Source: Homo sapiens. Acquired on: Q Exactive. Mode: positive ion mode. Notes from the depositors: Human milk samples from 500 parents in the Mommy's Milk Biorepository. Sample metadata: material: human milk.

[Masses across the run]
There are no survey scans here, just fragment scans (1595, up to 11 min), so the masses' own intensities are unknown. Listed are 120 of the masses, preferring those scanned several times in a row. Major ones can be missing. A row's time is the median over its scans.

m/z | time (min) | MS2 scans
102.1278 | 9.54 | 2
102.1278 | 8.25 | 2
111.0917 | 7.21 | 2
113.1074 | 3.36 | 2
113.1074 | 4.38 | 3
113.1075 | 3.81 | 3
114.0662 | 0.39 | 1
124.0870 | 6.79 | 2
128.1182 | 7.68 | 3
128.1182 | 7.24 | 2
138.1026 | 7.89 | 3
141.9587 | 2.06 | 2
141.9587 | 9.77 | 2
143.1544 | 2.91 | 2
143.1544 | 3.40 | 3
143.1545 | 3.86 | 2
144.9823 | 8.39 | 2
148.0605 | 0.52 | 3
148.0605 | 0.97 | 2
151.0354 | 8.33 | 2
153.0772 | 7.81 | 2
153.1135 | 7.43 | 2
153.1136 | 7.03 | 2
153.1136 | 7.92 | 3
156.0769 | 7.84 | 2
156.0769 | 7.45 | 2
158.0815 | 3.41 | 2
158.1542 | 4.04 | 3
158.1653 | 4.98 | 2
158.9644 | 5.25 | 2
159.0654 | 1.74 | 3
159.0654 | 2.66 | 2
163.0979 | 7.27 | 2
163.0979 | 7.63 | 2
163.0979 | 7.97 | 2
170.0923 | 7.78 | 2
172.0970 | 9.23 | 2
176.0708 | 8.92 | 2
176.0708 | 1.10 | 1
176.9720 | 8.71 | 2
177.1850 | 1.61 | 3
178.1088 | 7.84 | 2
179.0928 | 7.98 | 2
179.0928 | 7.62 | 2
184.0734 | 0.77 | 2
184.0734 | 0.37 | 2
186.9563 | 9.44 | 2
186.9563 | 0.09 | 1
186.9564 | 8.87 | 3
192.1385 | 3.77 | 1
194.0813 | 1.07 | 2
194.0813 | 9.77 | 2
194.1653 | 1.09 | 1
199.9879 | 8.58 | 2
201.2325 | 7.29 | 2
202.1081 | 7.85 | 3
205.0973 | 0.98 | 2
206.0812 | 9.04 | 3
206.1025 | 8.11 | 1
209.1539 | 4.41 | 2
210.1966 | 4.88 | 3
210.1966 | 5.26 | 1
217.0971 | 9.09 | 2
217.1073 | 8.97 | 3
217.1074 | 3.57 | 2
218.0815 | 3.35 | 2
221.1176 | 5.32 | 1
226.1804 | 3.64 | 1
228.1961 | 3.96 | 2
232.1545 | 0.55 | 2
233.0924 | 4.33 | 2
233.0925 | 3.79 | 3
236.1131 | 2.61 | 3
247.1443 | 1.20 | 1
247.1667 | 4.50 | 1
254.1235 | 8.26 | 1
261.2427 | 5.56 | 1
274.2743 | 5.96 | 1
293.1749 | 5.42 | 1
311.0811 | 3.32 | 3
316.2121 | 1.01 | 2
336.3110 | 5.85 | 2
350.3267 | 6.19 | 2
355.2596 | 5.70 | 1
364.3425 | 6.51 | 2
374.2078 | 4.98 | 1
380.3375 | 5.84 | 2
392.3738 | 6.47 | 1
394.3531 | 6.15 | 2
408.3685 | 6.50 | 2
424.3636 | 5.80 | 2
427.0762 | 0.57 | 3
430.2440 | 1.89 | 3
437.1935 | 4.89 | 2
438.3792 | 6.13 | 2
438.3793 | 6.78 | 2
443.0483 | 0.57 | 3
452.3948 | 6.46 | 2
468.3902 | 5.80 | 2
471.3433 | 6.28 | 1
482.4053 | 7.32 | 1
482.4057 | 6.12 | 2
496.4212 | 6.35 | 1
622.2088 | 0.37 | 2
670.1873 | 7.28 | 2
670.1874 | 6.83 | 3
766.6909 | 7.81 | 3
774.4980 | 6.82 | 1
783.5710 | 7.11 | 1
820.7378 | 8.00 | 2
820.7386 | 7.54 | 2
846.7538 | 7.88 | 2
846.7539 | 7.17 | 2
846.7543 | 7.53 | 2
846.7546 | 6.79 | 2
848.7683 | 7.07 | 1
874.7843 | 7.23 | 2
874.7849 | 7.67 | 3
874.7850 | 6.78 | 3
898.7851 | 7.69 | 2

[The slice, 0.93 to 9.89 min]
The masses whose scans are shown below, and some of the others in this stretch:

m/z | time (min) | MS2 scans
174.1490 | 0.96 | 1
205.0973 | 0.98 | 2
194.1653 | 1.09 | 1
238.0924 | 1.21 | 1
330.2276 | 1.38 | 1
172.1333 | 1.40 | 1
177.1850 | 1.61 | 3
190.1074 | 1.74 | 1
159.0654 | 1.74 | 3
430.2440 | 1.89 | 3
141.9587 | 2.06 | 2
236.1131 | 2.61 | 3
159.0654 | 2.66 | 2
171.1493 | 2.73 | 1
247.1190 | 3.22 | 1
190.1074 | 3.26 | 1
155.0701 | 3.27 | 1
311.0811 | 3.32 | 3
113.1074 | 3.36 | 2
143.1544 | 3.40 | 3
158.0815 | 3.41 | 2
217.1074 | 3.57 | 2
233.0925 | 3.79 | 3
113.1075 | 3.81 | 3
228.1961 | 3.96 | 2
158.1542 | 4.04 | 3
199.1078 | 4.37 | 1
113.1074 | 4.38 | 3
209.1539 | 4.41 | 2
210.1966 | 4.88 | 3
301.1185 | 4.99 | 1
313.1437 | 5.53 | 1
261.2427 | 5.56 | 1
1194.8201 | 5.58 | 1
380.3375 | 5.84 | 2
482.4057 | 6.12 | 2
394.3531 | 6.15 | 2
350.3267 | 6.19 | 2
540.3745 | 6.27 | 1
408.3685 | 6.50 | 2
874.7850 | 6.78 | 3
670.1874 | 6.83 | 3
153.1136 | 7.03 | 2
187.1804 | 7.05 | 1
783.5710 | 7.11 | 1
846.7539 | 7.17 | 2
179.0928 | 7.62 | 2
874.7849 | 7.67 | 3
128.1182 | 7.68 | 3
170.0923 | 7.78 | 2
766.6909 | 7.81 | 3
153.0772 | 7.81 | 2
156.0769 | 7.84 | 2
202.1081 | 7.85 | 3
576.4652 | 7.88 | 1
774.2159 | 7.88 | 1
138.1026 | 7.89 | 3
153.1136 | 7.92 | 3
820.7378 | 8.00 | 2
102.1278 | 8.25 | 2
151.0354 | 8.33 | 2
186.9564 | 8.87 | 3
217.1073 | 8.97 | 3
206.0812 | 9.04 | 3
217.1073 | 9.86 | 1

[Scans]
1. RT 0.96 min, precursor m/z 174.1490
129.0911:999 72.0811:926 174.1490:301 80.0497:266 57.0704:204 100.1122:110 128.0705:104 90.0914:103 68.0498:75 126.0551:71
Likely formula C9H19NO2 ([M+H]+, ion C9H20NO2+).
Assigned peaks: 174.1490 precursor | 129.0911 C7H13O2+ (loss of C2H7N) | 100.1122 C6H14N+ (loss of C3H6O2) | 90.0914 C4H12NO+ (loss of C5H8O) | 80.0497 C5H6N+ | 72.0811 C4H10N+ | 68.0498 C4H6N+ | 57.0704 C4H9+

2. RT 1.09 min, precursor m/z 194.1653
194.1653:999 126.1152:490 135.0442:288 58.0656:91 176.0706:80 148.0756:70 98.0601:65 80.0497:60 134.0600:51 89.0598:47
Fragments with one fitting formula: 80.0497 C5H6N+, 58.0656 C3H8N+.

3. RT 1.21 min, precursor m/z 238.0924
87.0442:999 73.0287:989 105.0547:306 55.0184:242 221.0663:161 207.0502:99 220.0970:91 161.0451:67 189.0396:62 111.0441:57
Ion formula C8H16NO7+; adduct and structure open.
Assigned peaks: 221.0663 C8H13O7+ (loss of NH3) | 207.0502 C7H11O7+ (loss of CH5N) | 189.0396 C7H9O6+ | 161.0451 C6H9O5+ (loss of C2H7NO2) | 111.0441 C6H7O2+ | 105.0547 C4H9O3+ | 87.0442 C4H7O2+ | 73.0287 C3H5O2+ | 55.0184 C3H3O+

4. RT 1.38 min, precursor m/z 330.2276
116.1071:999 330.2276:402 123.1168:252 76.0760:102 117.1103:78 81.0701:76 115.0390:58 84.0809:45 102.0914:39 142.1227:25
Likely formula C17H31NO5 ([M+H]+, ion C17H32NO5+).
Chance of each structure for C17H31NO5 [M+H]+: COCCN1C(C)(C)CC(OC(=O)CCCC(=O)O)CC1(C)C (in silico), p=0.09 | COCCN1C(C)(C)CC(OC(=O)CCC(=O)OC)CC1(C)C (in silico), p=0.06 | something else, p=0.85
Assigned peaks: 330.2276 precursor | 123.1168 C9H15+ | 116.1071 C6H14NO+ | 115.0390 C5H7O3+ | 84.0809 C5H10N+ | 81.0701 C6H9+ | 76.0760 C3H10NO+

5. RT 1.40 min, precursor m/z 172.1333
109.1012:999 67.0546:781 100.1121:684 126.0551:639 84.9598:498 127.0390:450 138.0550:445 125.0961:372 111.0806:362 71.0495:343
Ion formula C9H18NO2+; adduct and structure open. Possibly formed in the source.
Assigned peaks: 125.0961 C8H13O+ (loss of CH5NO) | 111.0806 C7H11O+ (loss of C2H7NO) | 109.1012 C8H13+ (loss of CH5NO2) | 71.0495 C4H7O+ | 67.0546 C5H7+

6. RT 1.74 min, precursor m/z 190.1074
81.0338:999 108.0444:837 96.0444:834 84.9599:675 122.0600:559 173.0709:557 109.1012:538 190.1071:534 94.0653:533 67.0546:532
Ion formula C8H16NO4+; adduct and structure open.
Assigned peaks: 190.1071 precursor | 122.0600 C7H8NO+ | 108.0444 C6H6NO+ | 96.0444 C5H6NO+ | 94.0653 C6H8N+ | 81.0338 C5H5O+ | 67.0546 C5H7+

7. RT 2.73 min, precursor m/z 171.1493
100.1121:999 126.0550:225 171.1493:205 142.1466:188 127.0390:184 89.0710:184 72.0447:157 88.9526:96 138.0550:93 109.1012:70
Likely formula C9H18N2O ([M+H]+, ion C9H19N2O+).
Assigned peaks: 171.1493 precursor | 109.1012 C8H13+ (loss of CH6N2O) | 100.1121 C6H14N+ (loss of C3H5NO) | 89.0710 C3H9N2O+ (loss of C6H10) | 72.0447 C3H6NO+ (loss of C6H13N)

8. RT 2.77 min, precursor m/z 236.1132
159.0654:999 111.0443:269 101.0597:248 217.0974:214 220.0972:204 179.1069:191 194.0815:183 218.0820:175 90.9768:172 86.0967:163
Ion formula C9H18NO6+; adduct and structure open.
Chance of each structure for C9H14O6 [M+NH4]+: triacetin, CC(=O)OCC(COC(C)=O)OC(C)=O, p=0.24 | something else, p=0.76
Assigned peaks: 159.0654 C7H11O4+ (loss of C2H7NO2) | 111.0443 C6H7O2+ | 101.0597 C5H9O2+ | 86.0967 C5H12N+

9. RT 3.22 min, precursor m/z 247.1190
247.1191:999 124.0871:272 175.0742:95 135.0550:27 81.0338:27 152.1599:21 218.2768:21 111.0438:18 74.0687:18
Tentative composition C12H15N4O2+.
Assigned peaks: 247.1191 precursor | 175.0742 C9H9N3O+• | 135.0550 C7H7N2O+ | 124.0871 C6H10N3+ | 111.0438 C6H7O2+ | 81.0338 C5H5O+

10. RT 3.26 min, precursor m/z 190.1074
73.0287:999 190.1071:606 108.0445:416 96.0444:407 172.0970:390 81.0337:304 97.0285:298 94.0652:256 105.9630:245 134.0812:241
Ion formula C8H16NO4+; adduct and structure open.
Assigned peaks: 190.1071 precursor | 172.0970 C8H14NO3+ (loss of H2O) | 134.0812 C5H12NO3+ (loss of C3H4O) | 108.0445 C6H6NO+ | 97.0285 C5H5O2+ | 96.0444 C5H6NO+ | 94.0652 C6H8N+ | 81.0337 C5H5O+ | 73.0287 C3H5O2+

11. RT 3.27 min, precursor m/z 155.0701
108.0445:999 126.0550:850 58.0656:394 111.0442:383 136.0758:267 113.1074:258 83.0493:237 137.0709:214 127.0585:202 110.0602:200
Likely formula C8H10O3 ([M+H]+, ion C8H11O3+). Some main peaks are unassigned, so the spectrum may be mixed.

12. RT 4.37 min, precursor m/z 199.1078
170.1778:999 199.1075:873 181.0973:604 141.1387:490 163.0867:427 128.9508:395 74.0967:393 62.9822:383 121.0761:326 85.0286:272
Tentative composition C9H15N2O3+.

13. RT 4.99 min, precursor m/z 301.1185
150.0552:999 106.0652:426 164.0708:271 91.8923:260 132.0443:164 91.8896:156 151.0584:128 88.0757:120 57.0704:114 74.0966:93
Ranked ion formulas (unconfirmed): C16H17N2O4+ 0.68. Top candidate: [M+H]+ of C16H16N2O4. If C16H17N2O4+: fragments: 164.0708 C9H10NO2+, 150.0552 C8H8NO2+, 132.0443 C8H6NO+, 106.0652 C7H8N+, 88.0757 C4H10NO+, 57.0704 C4H9+.

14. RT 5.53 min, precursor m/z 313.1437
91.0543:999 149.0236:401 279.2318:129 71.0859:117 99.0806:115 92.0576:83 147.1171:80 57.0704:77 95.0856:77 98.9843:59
Likely Benzyl butyl phthalate, CCCCOC(=O)c1ccccc1C(=O)OCc1ccccc1 or a close isomer (C19H20O4, [M+H]+).
Assigned peaks: 149.0236 C8H5O3+ | 147.1171 C11H15+ | 99.0806 C6H11O+ | 95.0856 C7H11+ | 91.0543 C7H7+ | 71.0859 C5H11+ | 57.0704 C4H9+

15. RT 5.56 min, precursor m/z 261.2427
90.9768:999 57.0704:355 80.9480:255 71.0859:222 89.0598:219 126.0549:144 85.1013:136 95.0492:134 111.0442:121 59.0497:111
Tentative composition C15H33O3+.

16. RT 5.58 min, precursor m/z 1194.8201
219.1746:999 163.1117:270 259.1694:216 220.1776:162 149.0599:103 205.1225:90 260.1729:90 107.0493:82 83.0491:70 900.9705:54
[M+NH4]+ of C73H108O12, probably Antioxidant 1010, CC(C)(C)c1cc(CCC(=O)OCC(COC(=O)CCc2cc(C(C)(C)C)c(O)c(C(C)(C)C)c2)(COC(=O)CCc2cc(C(C)(C)C)c(O)c(C(C)(C)C)c2)COC(=O)CCc2cc(C(C)(C)C)c(O)c(C(C)(C)C)c2)cc(C(C)(C)C)c1O.
Chance of each structure for C73H108O12 [M+NH4]+: Antioxidant 1010, CC(C)(C)c1cc(CCC(=O)OCC(COC(=O)CCc2cc(C(C)(C)C)c(O)c(C(C)(C)C)c2)(COC(=O)CCc2cc(C(C)(C)C)c(O)c(C(C)(C)C)c2)COC(=O)CCc2cc(C(C)(C)C)c(O)c(C(C)(C)C)c2)cc(C(C)(C)C)c1O, p=0.70 | something else, p=0.30
Assigned peaks: 259.1694 C17H23O2+ | 219.1746 C15H23O+ from *Cc1cc(C(C)(C)C)c(O)c(C(C)(C)C)c1 | 205.1225 C13H17O2+ | 163.1117 C11H15O+ | 149.0599 C9H9O2+ | 107.0493 C7H7O+ hydroxybenzyl | 83.0491 C5H7O+

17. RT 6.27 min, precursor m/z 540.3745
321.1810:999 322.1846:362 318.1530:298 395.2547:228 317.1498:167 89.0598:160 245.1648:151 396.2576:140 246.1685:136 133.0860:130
Tentative composition C26H54NO10+. The call may need more than this one scan.

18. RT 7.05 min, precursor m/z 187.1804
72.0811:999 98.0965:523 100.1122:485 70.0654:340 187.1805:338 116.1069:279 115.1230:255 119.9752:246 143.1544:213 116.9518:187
Tentative composition C10H23N2O+.
Assigned peaks: 187.1805 precursor | 143.1544 C8H19N2+ (loss of C2H4O) | 116.1069 C6H14NO+ (loss of C4H9N) | 115.1230 C6H15N2+ (loss of C4H8O) | 100.1122 C6H14N+ (loss of C4H9NO) | 98.0965 C6H12N+ (loss of C4H11NO) | 72.0811 C4H10N+ | 70.0654 C4H8N+

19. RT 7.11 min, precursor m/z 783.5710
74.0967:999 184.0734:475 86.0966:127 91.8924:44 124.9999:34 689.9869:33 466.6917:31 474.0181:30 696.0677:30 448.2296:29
A weak lead: PC 34:1, C42H82NO8P, [M+Na]+. The selected precursor is its M+1 isotope peak.

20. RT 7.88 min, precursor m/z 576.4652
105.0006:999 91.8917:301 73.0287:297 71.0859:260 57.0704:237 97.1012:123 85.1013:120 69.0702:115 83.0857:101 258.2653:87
Likely formula C32H62O5S ([M+NH4]+, ion C32H66NO5S+). Class: Carboxylic acids and derivatives.
Chance of each structure for C32H62O5S [M+NH4]+: CCCCCCCCCCCCCCOC(=O)CCS(=O)CCC(=O)OCCCCCCCCCCCC (in silico), p=0.20 | something else, p=0.80
Assigned peaks: 105.0006 C3H5O2S+ | 97.1012 C7H13+ | 85.1013 C6H13+ | 83.0857 C6H11+ | 73.0287 C3H5O2+ | 71.0859 C5H11+ | 69.0702 C5H9+ | 57.0704 C4H9+

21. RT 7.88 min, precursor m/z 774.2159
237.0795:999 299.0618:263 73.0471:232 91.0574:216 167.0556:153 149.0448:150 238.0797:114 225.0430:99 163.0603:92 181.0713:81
Fragments with one fitting formula: 163.0603 C6H11O5+, 149.0448 C5H9O5+.

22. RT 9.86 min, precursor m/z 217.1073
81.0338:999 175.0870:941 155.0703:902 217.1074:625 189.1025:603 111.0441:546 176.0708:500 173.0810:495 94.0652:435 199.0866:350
Fragments with one fitting formula: 173.0810 C8H13O4+, 155.0703 C8H11O3+, 111.0441 C6H7O2+, 94.0652 C6H8N+, 81.0338 C5H5O+.

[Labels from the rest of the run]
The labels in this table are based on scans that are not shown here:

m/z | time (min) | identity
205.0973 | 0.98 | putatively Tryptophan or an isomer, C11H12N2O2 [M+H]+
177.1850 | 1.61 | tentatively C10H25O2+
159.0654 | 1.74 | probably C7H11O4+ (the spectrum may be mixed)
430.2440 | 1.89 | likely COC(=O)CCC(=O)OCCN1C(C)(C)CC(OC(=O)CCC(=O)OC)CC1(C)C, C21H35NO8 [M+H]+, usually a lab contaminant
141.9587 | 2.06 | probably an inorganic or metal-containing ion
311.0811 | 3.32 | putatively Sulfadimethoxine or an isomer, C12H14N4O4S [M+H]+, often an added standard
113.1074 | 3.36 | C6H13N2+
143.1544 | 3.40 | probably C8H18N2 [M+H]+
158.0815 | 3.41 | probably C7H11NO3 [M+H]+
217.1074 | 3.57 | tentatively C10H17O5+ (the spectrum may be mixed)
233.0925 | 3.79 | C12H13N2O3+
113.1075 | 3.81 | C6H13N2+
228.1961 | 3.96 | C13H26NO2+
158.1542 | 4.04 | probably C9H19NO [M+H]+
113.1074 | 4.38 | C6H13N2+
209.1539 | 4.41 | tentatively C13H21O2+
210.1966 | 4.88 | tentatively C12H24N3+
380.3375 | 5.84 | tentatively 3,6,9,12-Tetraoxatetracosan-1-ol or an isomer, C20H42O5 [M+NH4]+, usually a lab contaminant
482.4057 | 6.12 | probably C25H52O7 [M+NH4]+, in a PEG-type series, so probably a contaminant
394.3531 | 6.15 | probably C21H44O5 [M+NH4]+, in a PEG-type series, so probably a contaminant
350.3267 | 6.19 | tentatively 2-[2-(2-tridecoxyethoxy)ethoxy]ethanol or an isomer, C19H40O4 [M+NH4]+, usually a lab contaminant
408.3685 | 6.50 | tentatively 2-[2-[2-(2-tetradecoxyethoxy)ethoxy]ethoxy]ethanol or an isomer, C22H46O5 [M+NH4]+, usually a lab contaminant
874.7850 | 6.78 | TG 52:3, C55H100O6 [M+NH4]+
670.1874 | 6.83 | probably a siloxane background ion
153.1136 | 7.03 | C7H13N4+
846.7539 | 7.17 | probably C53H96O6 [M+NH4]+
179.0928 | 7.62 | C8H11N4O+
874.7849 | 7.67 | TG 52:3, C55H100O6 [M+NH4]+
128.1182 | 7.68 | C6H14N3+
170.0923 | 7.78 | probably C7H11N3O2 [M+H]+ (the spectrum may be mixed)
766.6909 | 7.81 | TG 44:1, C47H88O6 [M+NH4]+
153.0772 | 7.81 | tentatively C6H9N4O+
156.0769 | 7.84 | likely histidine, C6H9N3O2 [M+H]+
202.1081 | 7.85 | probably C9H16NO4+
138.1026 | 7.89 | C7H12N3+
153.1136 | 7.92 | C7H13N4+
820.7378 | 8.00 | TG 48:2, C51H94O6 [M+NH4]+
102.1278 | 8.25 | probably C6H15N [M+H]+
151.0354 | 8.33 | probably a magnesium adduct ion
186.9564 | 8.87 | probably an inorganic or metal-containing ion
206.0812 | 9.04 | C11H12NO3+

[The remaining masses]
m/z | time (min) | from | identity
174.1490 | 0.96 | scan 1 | probably C9H19NO2 [M+H]+
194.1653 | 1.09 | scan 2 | unknown
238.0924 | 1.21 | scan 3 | C8H16NO7+
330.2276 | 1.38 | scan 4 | probably C17H31NO5 [M+H]+
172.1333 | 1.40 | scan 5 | C9H18NO2+
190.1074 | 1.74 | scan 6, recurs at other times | C8H16NO4+ (perhaps background, or a peak's tail)
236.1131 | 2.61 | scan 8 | C9H18NO6+
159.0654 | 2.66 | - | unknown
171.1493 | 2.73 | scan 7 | probably C9H18N2O [M+H]+
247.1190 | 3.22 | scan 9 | tentatively C12H15N4O2+
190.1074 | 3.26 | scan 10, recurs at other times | C8H16NO4+ (perhaps background, or a peak's tail)
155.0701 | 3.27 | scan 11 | probably C8H10O3 [M+H]+ (the spectrum may be mixed)
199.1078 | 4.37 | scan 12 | tentatively C9H15N2O3+
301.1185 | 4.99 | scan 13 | unknown
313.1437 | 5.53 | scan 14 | likely Benzyl butyl phthalate or an isomer, C19H20O4 [M+H]+, usually a lab contaminant
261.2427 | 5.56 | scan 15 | tentatively C15H33O3+
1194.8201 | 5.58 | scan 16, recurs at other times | likely Antioxidant 1010, C73H108O12 [M+NH4]+, usually a lab contaminant (perhaps background, or a peak's tail)
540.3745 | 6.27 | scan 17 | tentatively C26H54NO10+
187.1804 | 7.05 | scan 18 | tentatively C10H23N2O+
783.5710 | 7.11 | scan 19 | perhaps an isotope peak of C42H82NNaO8P+
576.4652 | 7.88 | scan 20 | probably C32H62O5S [M+NH4]+
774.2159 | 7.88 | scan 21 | unknown
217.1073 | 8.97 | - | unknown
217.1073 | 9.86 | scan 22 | unknown